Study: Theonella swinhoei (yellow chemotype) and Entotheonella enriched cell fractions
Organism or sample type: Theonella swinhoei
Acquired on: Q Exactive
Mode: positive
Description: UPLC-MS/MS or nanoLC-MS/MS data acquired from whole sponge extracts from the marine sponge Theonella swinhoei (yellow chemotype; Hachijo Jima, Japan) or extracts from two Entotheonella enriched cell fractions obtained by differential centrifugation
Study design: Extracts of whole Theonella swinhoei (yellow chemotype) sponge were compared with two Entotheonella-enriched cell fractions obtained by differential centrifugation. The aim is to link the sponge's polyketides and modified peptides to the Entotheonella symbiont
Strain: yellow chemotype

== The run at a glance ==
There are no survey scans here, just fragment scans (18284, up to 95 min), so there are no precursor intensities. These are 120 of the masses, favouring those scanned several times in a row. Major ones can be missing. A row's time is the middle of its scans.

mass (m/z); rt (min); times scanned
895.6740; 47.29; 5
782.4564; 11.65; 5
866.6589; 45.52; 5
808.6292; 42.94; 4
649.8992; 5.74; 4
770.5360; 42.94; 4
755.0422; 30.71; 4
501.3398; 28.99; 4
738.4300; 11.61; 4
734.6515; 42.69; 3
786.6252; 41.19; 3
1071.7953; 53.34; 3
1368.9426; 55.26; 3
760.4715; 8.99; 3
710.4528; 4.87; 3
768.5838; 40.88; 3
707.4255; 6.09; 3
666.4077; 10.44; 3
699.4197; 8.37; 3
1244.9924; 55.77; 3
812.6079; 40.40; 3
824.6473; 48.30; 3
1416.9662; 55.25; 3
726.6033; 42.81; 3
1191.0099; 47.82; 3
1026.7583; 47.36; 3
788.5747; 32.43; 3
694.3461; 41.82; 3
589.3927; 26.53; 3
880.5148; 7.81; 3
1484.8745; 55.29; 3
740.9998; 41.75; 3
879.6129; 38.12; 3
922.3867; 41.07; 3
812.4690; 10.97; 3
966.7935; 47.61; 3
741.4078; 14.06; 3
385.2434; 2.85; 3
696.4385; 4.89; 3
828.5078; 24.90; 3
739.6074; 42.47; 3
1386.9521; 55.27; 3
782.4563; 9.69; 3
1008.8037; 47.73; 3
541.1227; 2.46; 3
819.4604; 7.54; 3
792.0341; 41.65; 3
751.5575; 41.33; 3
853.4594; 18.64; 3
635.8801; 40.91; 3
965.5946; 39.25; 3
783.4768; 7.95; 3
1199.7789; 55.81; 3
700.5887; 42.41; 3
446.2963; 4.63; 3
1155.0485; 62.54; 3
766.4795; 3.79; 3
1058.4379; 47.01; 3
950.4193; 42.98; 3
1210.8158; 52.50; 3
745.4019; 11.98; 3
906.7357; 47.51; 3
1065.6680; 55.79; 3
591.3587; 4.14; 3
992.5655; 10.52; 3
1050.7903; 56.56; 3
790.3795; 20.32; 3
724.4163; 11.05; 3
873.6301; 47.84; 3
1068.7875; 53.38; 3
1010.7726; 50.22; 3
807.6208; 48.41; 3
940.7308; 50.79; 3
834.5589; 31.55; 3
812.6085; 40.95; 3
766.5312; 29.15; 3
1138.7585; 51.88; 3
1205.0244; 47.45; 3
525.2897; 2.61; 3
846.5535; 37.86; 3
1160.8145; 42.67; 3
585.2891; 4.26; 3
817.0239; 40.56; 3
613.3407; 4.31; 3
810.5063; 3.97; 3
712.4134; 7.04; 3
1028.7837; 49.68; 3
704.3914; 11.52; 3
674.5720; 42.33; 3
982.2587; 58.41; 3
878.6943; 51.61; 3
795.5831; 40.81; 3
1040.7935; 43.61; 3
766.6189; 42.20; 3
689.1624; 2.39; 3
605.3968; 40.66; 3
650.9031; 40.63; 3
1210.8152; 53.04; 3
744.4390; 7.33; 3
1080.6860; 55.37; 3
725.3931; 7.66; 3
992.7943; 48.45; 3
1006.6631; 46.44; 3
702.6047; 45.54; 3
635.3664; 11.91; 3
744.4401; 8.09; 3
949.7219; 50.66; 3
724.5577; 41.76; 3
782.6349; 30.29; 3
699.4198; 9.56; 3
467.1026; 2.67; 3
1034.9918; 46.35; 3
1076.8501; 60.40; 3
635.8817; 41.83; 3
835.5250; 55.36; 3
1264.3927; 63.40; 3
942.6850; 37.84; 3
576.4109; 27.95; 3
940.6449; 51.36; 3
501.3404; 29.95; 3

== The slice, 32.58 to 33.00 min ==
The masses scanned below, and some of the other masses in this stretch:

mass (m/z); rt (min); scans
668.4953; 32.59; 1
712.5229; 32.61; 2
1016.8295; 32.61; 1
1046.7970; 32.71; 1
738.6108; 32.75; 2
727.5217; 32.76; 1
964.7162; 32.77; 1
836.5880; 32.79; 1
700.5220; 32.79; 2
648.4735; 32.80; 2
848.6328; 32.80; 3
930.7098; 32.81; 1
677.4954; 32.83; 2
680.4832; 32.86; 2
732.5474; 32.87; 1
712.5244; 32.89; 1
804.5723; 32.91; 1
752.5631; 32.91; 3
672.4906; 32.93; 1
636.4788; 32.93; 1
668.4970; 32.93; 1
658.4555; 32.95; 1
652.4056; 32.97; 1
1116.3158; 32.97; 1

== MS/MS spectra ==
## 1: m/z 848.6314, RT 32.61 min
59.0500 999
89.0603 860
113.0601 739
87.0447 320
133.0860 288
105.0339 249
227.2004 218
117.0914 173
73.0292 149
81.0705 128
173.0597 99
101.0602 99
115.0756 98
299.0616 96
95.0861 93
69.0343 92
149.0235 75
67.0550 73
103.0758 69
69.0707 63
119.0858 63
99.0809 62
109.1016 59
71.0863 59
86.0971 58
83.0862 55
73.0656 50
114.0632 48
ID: Fragments with one fitting formula: 89.0603 C4H9O2+, 87.0447 C4H7O2+, 86.0971 C5H12N+, 83.0862 C6H11+, 81.0705 C6H9+, 73.0292 C3H5O2+, 71.0863 C5H11+, 69.0707 C5H9+, 67.0550 C5H7+, 59.0500 C3H7O+. Commonly read as 89.0603 (polyethylene glycol unit), though other structures fit. No confident formula. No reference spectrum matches.

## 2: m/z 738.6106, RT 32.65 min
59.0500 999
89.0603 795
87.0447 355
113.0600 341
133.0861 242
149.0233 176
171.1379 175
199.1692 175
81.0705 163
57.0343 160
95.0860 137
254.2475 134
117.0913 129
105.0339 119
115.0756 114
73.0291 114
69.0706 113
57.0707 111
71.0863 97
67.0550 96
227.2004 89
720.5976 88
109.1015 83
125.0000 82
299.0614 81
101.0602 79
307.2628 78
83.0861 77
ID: Fragments with one fitting formula: 89.0603 C4H9O2+, 87.0447 C4H7O2+, 83.0861 C6H11+, 81.0705 C6H9+, 73.0291 C3H5O2+, 71.0863 C5H11+, 69.0706 C5H9+, 67.0550 C5H7+, 59.0500 C3H7O+, 57.0707 C4H9+, 57.0343 C3H5O+. Commonly read as 89.0603 (polyethylene glycol unit), though other structures fit. Formula candidates: C40H84NO10+, score 0.29. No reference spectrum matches.

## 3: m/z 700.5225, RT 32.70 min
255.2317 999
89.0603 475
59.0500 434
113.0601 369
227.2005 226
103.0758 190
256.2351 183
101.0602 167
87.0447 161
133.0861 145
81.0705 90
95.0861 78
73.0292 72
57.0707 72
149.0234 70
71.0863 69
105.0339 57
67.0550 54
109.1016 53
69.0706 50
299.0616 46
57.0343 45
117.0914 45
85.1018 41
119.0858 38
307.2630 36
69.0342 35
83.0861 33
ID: Tentative composition C35H74NO12+. Estimated probability 0.68.
Peak assignments:
255.2317 C16H31O2+
227.2005 C14H27O2+
117.0914 C6H13O2+
113.0601 C6H9O2+
109.1016 C8H13+
105.0339 C7H5O+
103.0758 C5H11O2+
101.0602 C5H9O2+
95.0861 C7H11+
89.0603 C4H9O2+
87.0447 C4H7O2+
85.1018 C6H13+
81.0705 C6H9+
73.0292 C3H5O2+
71.0863 C5H11+
69.0706 C5H9+
67.0550 C5H7+
59.0500 C3H7O+
57.0707 C4H9+
57.0343 C3H5O+
Chance of each structure for C35H70O12 [M+NH4]+:
CCCCCCCCCCCCCC(=O)OCCOCCOCCOCCOCCOCCOCCOCCOCCOCCOC, p=0.33
none of these, p=0.67

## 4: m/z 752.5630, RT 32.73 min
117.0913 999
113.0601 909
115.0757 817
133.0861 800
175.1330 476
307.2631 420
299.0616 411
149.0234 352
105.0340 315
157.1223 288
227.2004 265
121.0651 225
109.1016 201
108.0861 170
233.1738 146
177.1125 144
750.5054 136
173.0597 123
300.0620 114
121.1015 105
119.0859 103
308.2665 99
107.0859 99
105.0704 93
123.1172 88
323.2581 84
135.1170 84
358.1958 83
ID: No confident formula. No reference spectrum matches.

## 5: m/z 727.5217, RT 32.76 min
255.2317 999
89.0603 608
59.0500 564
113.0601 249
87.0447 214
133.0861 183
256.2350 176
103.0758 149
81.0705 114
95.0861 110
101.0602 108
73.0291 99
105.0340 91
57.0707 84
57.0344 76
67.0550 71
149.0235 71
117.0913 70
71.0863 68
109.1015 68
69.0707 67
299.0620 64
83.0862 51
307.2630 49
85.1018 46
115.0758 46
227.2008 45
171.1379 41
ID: Fragments with one fitting formula: 89.0603 C4H9O2+, 87.0447 C4H7O2+, 83.0862 C6H11+, 81.0705 C6H9+, 73.0291 C3H5O2+, 71.0863 C5H11+, 69.0707 C5H9+, 67.0550 C5H7+, 59.0500 C3H7O+, 57.0707 C4H9+, 57.0344 C3H5O+. Commonly read as 89.0603 (polyethylene glycol unit), though other structures fit. No confident formula. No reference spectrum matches.

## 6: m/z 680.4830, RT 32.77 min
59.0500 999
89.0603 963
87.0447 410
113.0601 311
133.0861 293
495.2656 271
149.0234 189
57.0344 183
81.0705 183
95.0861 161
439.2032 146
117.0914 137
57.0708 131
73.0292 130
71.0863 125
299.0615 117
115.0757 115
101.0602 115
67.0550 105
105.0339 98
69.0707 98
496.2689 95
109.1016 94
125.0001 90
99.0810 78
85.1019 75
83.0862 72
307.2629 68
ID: Fragments with one fitting formula: 89.0603 C4H9O2+, 87.0447 C4H7O2+, 85.1019 C6H13+, 83.0862 C6H11+, 81.0705 C6H9+, 73.0292 C3H5O2+, 71.0863 C5H11+, 69.0707 C5H9+, 67.0550 C5H7+, 59.0500 C3H7O+, 57.0708 C4H9+, 57.0344 C3H5O+. Commonly read as 89.0603 (polyethylene glycol unit), though other structures fit. Formula candidates: C35H71NO9P+, score 0.18. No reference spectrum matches.

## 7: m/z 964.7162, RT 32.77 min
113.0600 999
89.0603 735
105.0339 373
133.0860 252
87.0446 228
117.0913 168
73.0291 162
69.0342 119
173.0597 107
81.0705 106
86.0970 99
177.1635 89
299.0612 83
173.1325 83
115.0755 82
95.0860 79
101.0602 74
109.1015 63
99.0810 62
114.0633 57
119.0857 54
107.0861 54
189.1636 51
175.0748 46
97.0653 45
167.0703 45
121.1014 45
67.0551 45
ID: Fragments with one fitting formula: 89.0603 C4H9O2+, 87.0446 C4H7O2+, 86.0970 C5H12N+, 81.0705 C6H9+, 73.0291 C3H5O2+. Commonly read as 89.0603 (polyethylene glycol unit), though other structures fit. No confident formula. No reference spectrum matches.

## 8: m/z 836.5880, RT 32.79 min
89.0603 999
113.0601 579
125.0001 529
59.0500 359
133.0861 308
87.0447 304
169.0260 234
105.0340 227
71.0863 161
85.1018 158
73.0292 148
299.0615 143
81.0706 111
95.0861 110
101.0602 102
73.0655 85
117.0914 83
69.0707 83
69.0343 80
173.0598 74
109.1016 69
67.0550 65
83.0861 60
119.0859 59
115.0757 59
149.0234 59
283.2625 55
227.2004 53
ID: Fragments with one fitting formula: 89.0603 C4H9O2+, 87.0447 C4H7O2+, 85.1018 C6H13+, 83.0861 C6H11+, 81.0706 C6H9+, 73.0292 C3H5O2+, 71.0863 C5H11+, 69.0707 C5H9+, 67.0550 C5H7+, 59.0500 C3H7O+. Commonly read as 89.0603 (polyethylene glycol unit), though other structures fit. No confident formula. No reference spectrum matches.

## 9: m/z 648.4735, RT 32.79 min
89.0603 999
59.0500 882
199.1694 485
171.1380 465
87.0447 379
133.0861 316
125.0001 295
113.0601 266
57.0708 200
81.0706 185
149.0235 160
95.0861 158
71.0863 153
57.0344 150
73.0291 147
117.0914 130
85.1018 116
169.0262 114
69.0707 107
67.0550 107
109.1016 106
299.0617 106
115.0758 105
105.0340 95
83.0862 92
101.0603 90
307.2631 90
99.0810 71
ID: Fragments with one fitting formula: 89.0603 C4H9O2+, 87.0447 C4H7O2+, 85.1018 C6H13+, 83.0862 C6H11+, 81.0706 C6H9+, 73.0291 C3H5O2+, 71.0863 C5H11+, 69.0707 C5H9+, 67.0550 C5H7+, 59.0500 C3H7O+, 57.0708 C4H9+, 57.0344 C3H5O+. Commonly read as 89.0603 (polyethylene glycol unit), though other structures fit. No confident formula. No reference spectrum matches.

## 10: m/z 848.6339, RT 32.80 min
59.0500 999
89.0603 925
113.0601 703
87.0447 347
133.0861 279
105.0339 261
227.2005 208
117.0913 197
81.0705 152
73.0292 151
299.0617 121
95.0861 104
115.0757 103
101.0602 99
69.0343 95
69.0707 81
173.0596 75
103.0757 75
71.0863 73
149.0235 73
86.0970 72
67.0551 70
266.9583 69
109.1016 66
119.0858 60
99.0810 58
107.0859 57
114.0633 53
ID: Fragments with one fitting formula: 89.0603 C4H9O2+, 87.0447 C4H7O2+, 86.0970 C5H12N+, 81.0705 C6H9+, 73.0292 C3H5O2+, 71.0863 C5H11+, 69.0707 C5H9+, 67.0551 C5H7+, 59.0500 C3H7O+. Commonly read as 89.0603 (polyethylene glycol unit), though other structures fit. No confident formula. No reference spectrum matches.

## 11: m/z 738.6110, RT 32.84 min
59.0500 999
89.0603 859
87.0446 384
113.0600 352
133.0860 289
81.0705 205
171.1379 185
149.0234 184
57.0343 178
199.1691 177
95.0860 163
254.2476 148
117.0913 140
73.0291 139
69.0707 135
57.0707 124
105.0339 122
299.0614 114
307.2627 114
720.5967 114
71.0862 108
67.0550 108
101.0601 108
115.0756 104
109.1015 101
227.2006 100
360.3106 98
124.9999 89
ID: Fragments with one fitting formula: 89.0603 C4H9O2+, 87.0446 C4H7O2+, 81.0705 C6H9+, 73.0291 C3H5O2+, 71.0862 C5H11+, 69.0707 C5H9+, 67.0550 C5H7+, 59.0500 C3H7O+, 57.0707 C4H9+, 57.0343 C3H5O+. Commonly read as 89.0603 (polyethylene glycol unit), though other structures fit. Formula candidates: C40H84NO10+, score 0.32. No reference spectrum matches.

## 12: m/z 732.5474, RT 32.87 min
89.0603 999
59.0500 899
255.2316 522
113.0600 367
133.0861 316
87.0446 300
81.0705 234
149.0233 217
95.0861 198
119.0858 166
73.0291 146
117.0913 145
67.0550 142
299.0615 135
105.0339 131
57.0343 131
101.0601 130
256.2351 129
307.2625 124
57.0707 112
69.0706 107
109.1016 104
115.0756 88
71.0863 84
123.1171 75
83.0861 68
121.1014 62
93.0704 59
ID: Tentative composition C36H78NO13+. Estimated probability 0.68.
Peak assignments:
307.2625 C20H35O2+
255.2316 C16H31O2+
123.1171 C9H15+
121.1014 C9H13+
119.0858 C9H11+
117.0913 C6H13O2+
115.0756 C6H11O2+
113.0600 C6H9O2+
109.1016 C8H13+
105.0339 C7H5O+
101.0601 C5H9O2+
95.0861 C7H11+
93.0704 C7H9+
89.0603 C4H9O2+
87.0446 C4H7O2+
83.0861 C6H11+
81.0705 C6H9+
73.0291 C3H5O2+
71.0863 C5H11+
69.0706 C5H9+
67.0550 C5H7+
59.0500 C3H7O+
57.0707 C4H9+
57.0343 C3H5O+
Chance of each structure for C36H74O13 [M+NH4]+:
CCCCCCCCCCCCOCCOCCOCCOCCOCCOCCOCCOCCOCCOCCOCCOCCO, p=0.29
CCCCCCCOCCOCCOCCOCCOCCOCCOCCOCCOCCOCCOCCOCCOCCCCC, p=0.08
CCCCCCCCOCCOCCOCCOCCOCCOCCOCCOCCOCCOCCOCCOCCOCCCC, p=0.07
CCCCCCCCCCCCC(O)COCCOCCOCCOCCOCCOCCOCCOCCOCCOCCOCCO, p=0.07
CCCCCCCOCCOCCOCCOCCOCCOCCOCCOCCOCCOCCOCCOCCOCC(C)CC, p=0.05
none of these, p=0.44

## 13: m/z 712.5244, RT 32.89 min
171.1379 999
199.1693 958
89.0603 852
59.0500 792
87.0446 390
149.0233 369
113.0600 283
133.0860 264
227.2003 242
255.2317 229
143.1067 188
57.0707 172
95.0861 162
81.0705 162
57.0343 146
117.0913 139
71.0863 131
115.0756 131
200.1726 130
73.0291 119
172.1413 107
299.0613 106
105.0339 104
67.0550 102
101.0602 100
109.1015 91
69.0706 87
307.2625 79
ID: Fragments with one fitting formula: 89.0603 C4H9O2+, 87.0446 C4H7O2+, 81.0705 C6H9+, 73.0291 C3H5O2+, 71.0863 C5H11+, 69.0706 C5H9+, 67.0550 C5H7+, 59.0500 C3H7O+, 57.0707 C4H9+, 57.0343 C3H5O+. Commonly read as 89.0603 (polyethylene glycol unit), though other structures fit. No confident formula. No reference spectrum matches.

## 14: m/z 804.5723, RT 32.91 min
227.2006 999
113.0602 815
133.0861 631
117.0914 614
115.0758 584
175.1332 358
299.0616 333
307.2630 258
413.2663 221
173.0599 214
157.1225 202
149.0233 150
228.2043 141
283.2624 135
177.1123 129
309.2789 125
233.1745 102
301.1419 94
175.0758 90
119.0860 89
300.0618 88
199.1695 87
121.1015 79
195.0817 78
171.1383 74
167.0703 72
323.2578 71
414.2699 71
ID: Tentative composition C43H83NO10P+. This spectrum alone may not be enough to confirm it. Estimated probability 0.60.
Peak assignments:
323.2578 C20H35O3+
309.2789 C20H37O2+
307.2630 C20H35O2+
283.2624 C18H35O2+
233.1745 C12H25O4+
227.2006 C14H27O2+
199.1695 C12H23O2+
195.0817 C14H11O+
175.1332 C9H19O3+
175.0758 C11H11O2+
171.1383 C10H19O2+
167.0703 C9H11O3+
157.1225 C9H17O2+
121.1015 C9H13+
119.0860 C9H11+
117.0914 C6H13O2+
115.0758 C6H11O2+
113.0602 C6H9O2+

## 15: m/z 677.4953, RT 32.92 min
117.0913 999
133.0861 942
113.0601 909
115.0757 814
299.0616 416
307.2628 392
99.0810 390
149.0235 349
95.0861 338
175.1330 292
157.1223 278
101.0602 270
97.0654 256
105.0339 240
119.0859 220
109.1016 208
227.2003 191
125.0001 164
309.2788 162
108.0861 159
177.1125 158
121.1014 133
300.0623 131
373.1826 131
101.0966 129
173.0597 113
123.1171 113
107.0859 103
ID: No confident formula. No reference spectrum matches.

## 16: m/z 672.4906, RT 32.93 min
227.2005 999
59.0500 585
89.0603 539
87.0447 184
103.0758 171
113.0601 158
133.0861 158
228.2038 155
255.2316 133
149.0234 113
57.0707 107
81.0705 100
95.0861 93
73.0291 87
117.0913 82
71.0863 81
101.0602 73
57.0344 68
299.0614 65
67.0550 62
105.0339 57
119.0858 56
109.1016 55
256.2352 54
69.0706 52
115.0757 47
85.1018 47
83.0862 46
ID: Tentatively CCCCCCCCCCCC(=O)OCCOCCOCCOCCOCCOCCOCCOCCOCCOCCOC or a related isomer (C33H66O12, [M+NH4]+). Estimated probability 0.52.
Peak assignments:
255.2316 C16H31O2+
227.2005 C14H27O2+
119.0858 C9H11+
117.0913 C6H13O2+
115.0757 C6H11O2+
113.0601 C6H9O2+
109.1016 C8H13+
105.0339 C7H5O+
103.0758 C5H11O2+
101.0602 C5H9O2+
95.0861 C7H11+
89.0603 C4H9O2+
87.0447 C4H7O2+
85.1018 C6H13+
83.0862 C6H11+
81.0705 C6H9+
73.0291 C3H5O2+
71.0863 C5H11+
69.0706 C5H9+
67.0550 C5H7+
59.0500 C3H7O+
57.0707 C4H9+
57.0344 C3H5O+
Chance of each structure for C33H66O12 [M+NH4]+:
CCCCCCCCCCCC(=O)OCCOCCOCCOCCOCCOCCOCCOCCOCCOCCOC, p=0.40
none of these, p=0.60

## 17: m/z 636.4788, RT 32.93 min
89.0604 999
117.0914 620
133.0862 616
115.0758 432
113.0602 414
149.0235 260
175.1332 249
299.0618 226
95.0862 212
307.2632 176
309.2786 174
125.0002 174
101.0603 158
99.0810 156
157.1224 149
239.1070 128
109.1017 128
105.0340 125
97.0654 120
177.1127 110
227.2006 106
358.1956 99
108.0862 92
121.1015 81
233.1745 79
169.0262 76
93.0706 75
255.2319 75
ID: Fragments with one fitting formula: 93.0706 C7H9+, 89.0604 C4H9O2+. Commonly read as 89.0604 (polyethylene glycol unit), though other structures fit. No confident formula. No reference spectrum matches.

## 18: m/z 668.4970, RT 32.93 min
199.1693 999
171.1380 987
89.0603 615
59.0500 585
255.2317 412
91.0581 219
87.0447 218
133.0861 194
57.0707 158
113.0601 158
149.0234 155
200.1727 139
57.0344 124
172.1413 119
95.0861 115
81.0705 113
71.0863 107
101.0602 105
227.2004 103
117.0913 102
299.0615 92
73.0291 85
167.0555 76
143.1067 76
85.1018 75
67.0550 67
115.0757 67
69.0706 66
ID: Fragments with one fitting formula: 89.0603 C4H9O2+, 87.0447 C4H7O2+, 85.1018 C6H13+, 81.0705 C6H9+, 73.0291 C3H5O2+, 71.0863 C5H11+, 69.0706 C5H9+, 67.0550 C5H7+, 59.0500 C3H7O+, 57.0707 C4H9+, 57.0344 C3H5O+. Commonly read as 89.0603 (polyethylene glycol unit), though other structures fit. No confident formula. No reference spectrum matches.

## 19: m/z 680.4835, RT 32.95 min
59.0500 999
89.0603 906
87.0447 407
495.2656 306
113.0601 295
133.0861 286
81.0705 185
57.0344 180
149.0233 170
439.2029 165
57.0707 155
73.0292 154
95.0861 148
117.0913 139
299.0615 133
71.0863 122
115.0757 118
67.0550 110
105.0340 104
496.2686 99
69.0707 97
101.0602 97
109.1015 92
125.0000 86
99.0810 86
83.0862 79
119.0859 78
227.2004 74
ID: Fragments with one fitting formula: 89.0603 C4H9O2+, 87.0447 C4H7O2+, 83.0862 C6H11+, 81.0705 C6H9+, 73.0292 C3H5O2+, 71.0863 C5H11+, 69.0707 C5H9+, 67.0550 C5H7+, 59.0500 C3H7O+, 57.0707 C4H9+, 57.0344 C3H5O+. Commonly read as 89.0603 (polyethylene glycol unit), though other structures fit. Formula candidates: C35H71NO9P+, score 0.21. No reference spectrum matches.

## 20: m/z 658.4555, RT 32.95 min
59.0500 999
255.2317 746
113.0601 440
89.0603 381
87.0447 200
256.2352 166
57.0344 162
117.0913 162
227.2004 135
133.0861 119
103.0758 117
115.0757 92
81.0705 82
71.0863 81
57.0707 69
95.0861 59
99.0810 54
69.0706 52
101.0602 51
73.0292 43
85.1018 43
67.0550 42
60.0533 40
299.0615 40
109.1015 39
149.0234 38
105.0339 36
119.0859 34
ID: Fragments with one fitting formula: 89.0603 C4H9O2+, 87.0447 C4H7O2+, 81.0705 C6H9+, 71.0863 C5H11+, 69.0706 C5H9+, 59.0500 C3H7O+, 57.0707 C4H9+, 57.0344 C3H5O+. Commonly read as 89.0603 (polyethylene glycol unit), though other structures fit. Formula candidates: C35H64NO10+, score 0.08. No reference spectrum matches.

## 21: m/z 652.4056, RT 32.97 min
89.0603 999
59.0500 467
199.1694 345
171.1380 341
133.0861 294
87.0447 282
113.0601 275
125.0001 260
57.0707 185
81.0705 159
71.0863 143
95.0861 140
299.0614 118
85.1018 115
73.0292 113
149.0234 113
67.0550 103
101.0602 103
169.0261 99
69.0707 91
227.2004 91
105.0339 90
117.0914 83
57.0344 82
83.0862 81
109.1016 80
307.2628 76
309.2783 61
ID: Tentative composition C35H58NO10+. This spectrum alone may not be enough to confirm it. Estimated probability 0.64.
Peak assignments:
309.2783 C20H37O2+
307.2628 C20H35O2+
227.2004 C14H27O2+
199.1694 C12H23O2+
171.1380 C10H19O2+
117.0914 C6H13O2+
113.0601 C6H9O2+
109.1016 C8H13+
105.0339 C7H5O+
101.0602 C5H9O2+
95.0861 C7H11+
87.0447 C4H7O2+
85.1018 C6H13+
83.0862 C6H11+
81.0705 C6H9+
73.0292 C3H5O2+
71.0863 C5H11+
69.0707 C5H9+
67.0550 C5H7+
59.0500 C3H7O+
57.0707 C4H9+
57.0344 C3H5O+

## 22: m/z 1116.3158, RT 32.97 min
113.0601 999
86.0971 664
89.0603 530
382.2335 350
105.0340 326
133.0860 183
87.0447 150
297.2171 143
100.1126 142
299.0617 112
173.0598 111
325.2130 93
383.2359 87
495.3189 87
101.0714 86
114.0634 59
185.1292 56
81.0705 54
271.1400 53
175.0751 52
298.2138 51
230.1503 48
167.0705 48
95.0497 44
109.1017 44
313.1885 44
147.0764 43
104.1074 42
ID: Fragments with one fitting formula: 101.0714 C4H9N2O+, 100.1126 C6H14N+, 89.0603 C4H9O2+, 87.0447 C4H7O2+, 86.0971 C5H12N+, 81.0705 C6H9+. Commonly read as 89.0603 (polyethylene glycol unit), though other structures fit. No confident formula. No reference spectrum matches.

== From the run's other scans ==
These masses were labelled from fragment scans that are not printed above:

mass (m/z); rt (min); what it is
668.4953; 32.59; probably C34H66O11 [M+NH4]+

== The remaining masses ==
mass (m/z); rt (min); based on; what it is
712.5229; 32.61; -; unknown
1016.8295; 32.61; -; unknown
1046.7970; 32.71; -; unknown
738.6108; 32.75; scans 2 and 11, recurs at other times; unknown (perhaps background, or a peak's tail)
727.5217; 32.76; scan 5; unknown
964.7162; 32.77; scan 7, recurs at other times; unknown (perhaps background, or a peak's tail)
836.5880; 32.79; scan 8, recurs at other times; unknown (perhaps background, or a peak's tail)
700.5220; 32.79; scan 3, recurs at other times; tentatively C35H74NO12+ (perhaps background, or a peak's tail)
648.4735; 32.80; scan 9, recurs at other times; unknown (perhaps background, or a peak's tail)
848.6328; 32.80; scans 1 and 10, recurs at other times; unknown (perhaps background, or a peak's tail)
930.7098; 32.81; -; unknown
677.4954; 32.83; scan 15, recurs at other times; unknown (perhaps background, or a peak's tail)
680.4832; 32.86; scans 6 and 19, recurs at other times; unknown (perhaps background, or a peak's tail)
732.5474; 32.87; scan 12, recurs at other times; tentatively C36H78NO13+ (perhaps background, or a peak's tail)
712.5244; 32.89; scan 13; unknown
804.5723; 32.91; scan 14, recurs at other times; tentatively C43H83NO10P+ (perhaps background, or a peak's tail)
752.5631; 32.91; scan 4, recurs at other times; unknown (perhaps background, or a peak's tail)
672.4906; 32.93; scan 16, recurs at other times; tentatively CCCCCCCCCCCC(=O)OCCOCCOCCOCCOCCOCCOCCOCCOCCOCCOC or an isomer, C33H66O12 [M+NH4]+, usually a lab contaminant (perhaps background, or a peak's tail)
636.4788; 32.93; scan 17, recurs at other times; unknown (perhaps background, or a peak's tail)
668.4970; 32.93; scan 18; unknown
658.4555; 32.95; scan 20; unknown
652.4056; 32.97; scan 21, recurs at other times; tentatively C35H58NO10+ (perhaps background, or a peak's tail)
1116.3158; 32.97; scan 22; unknown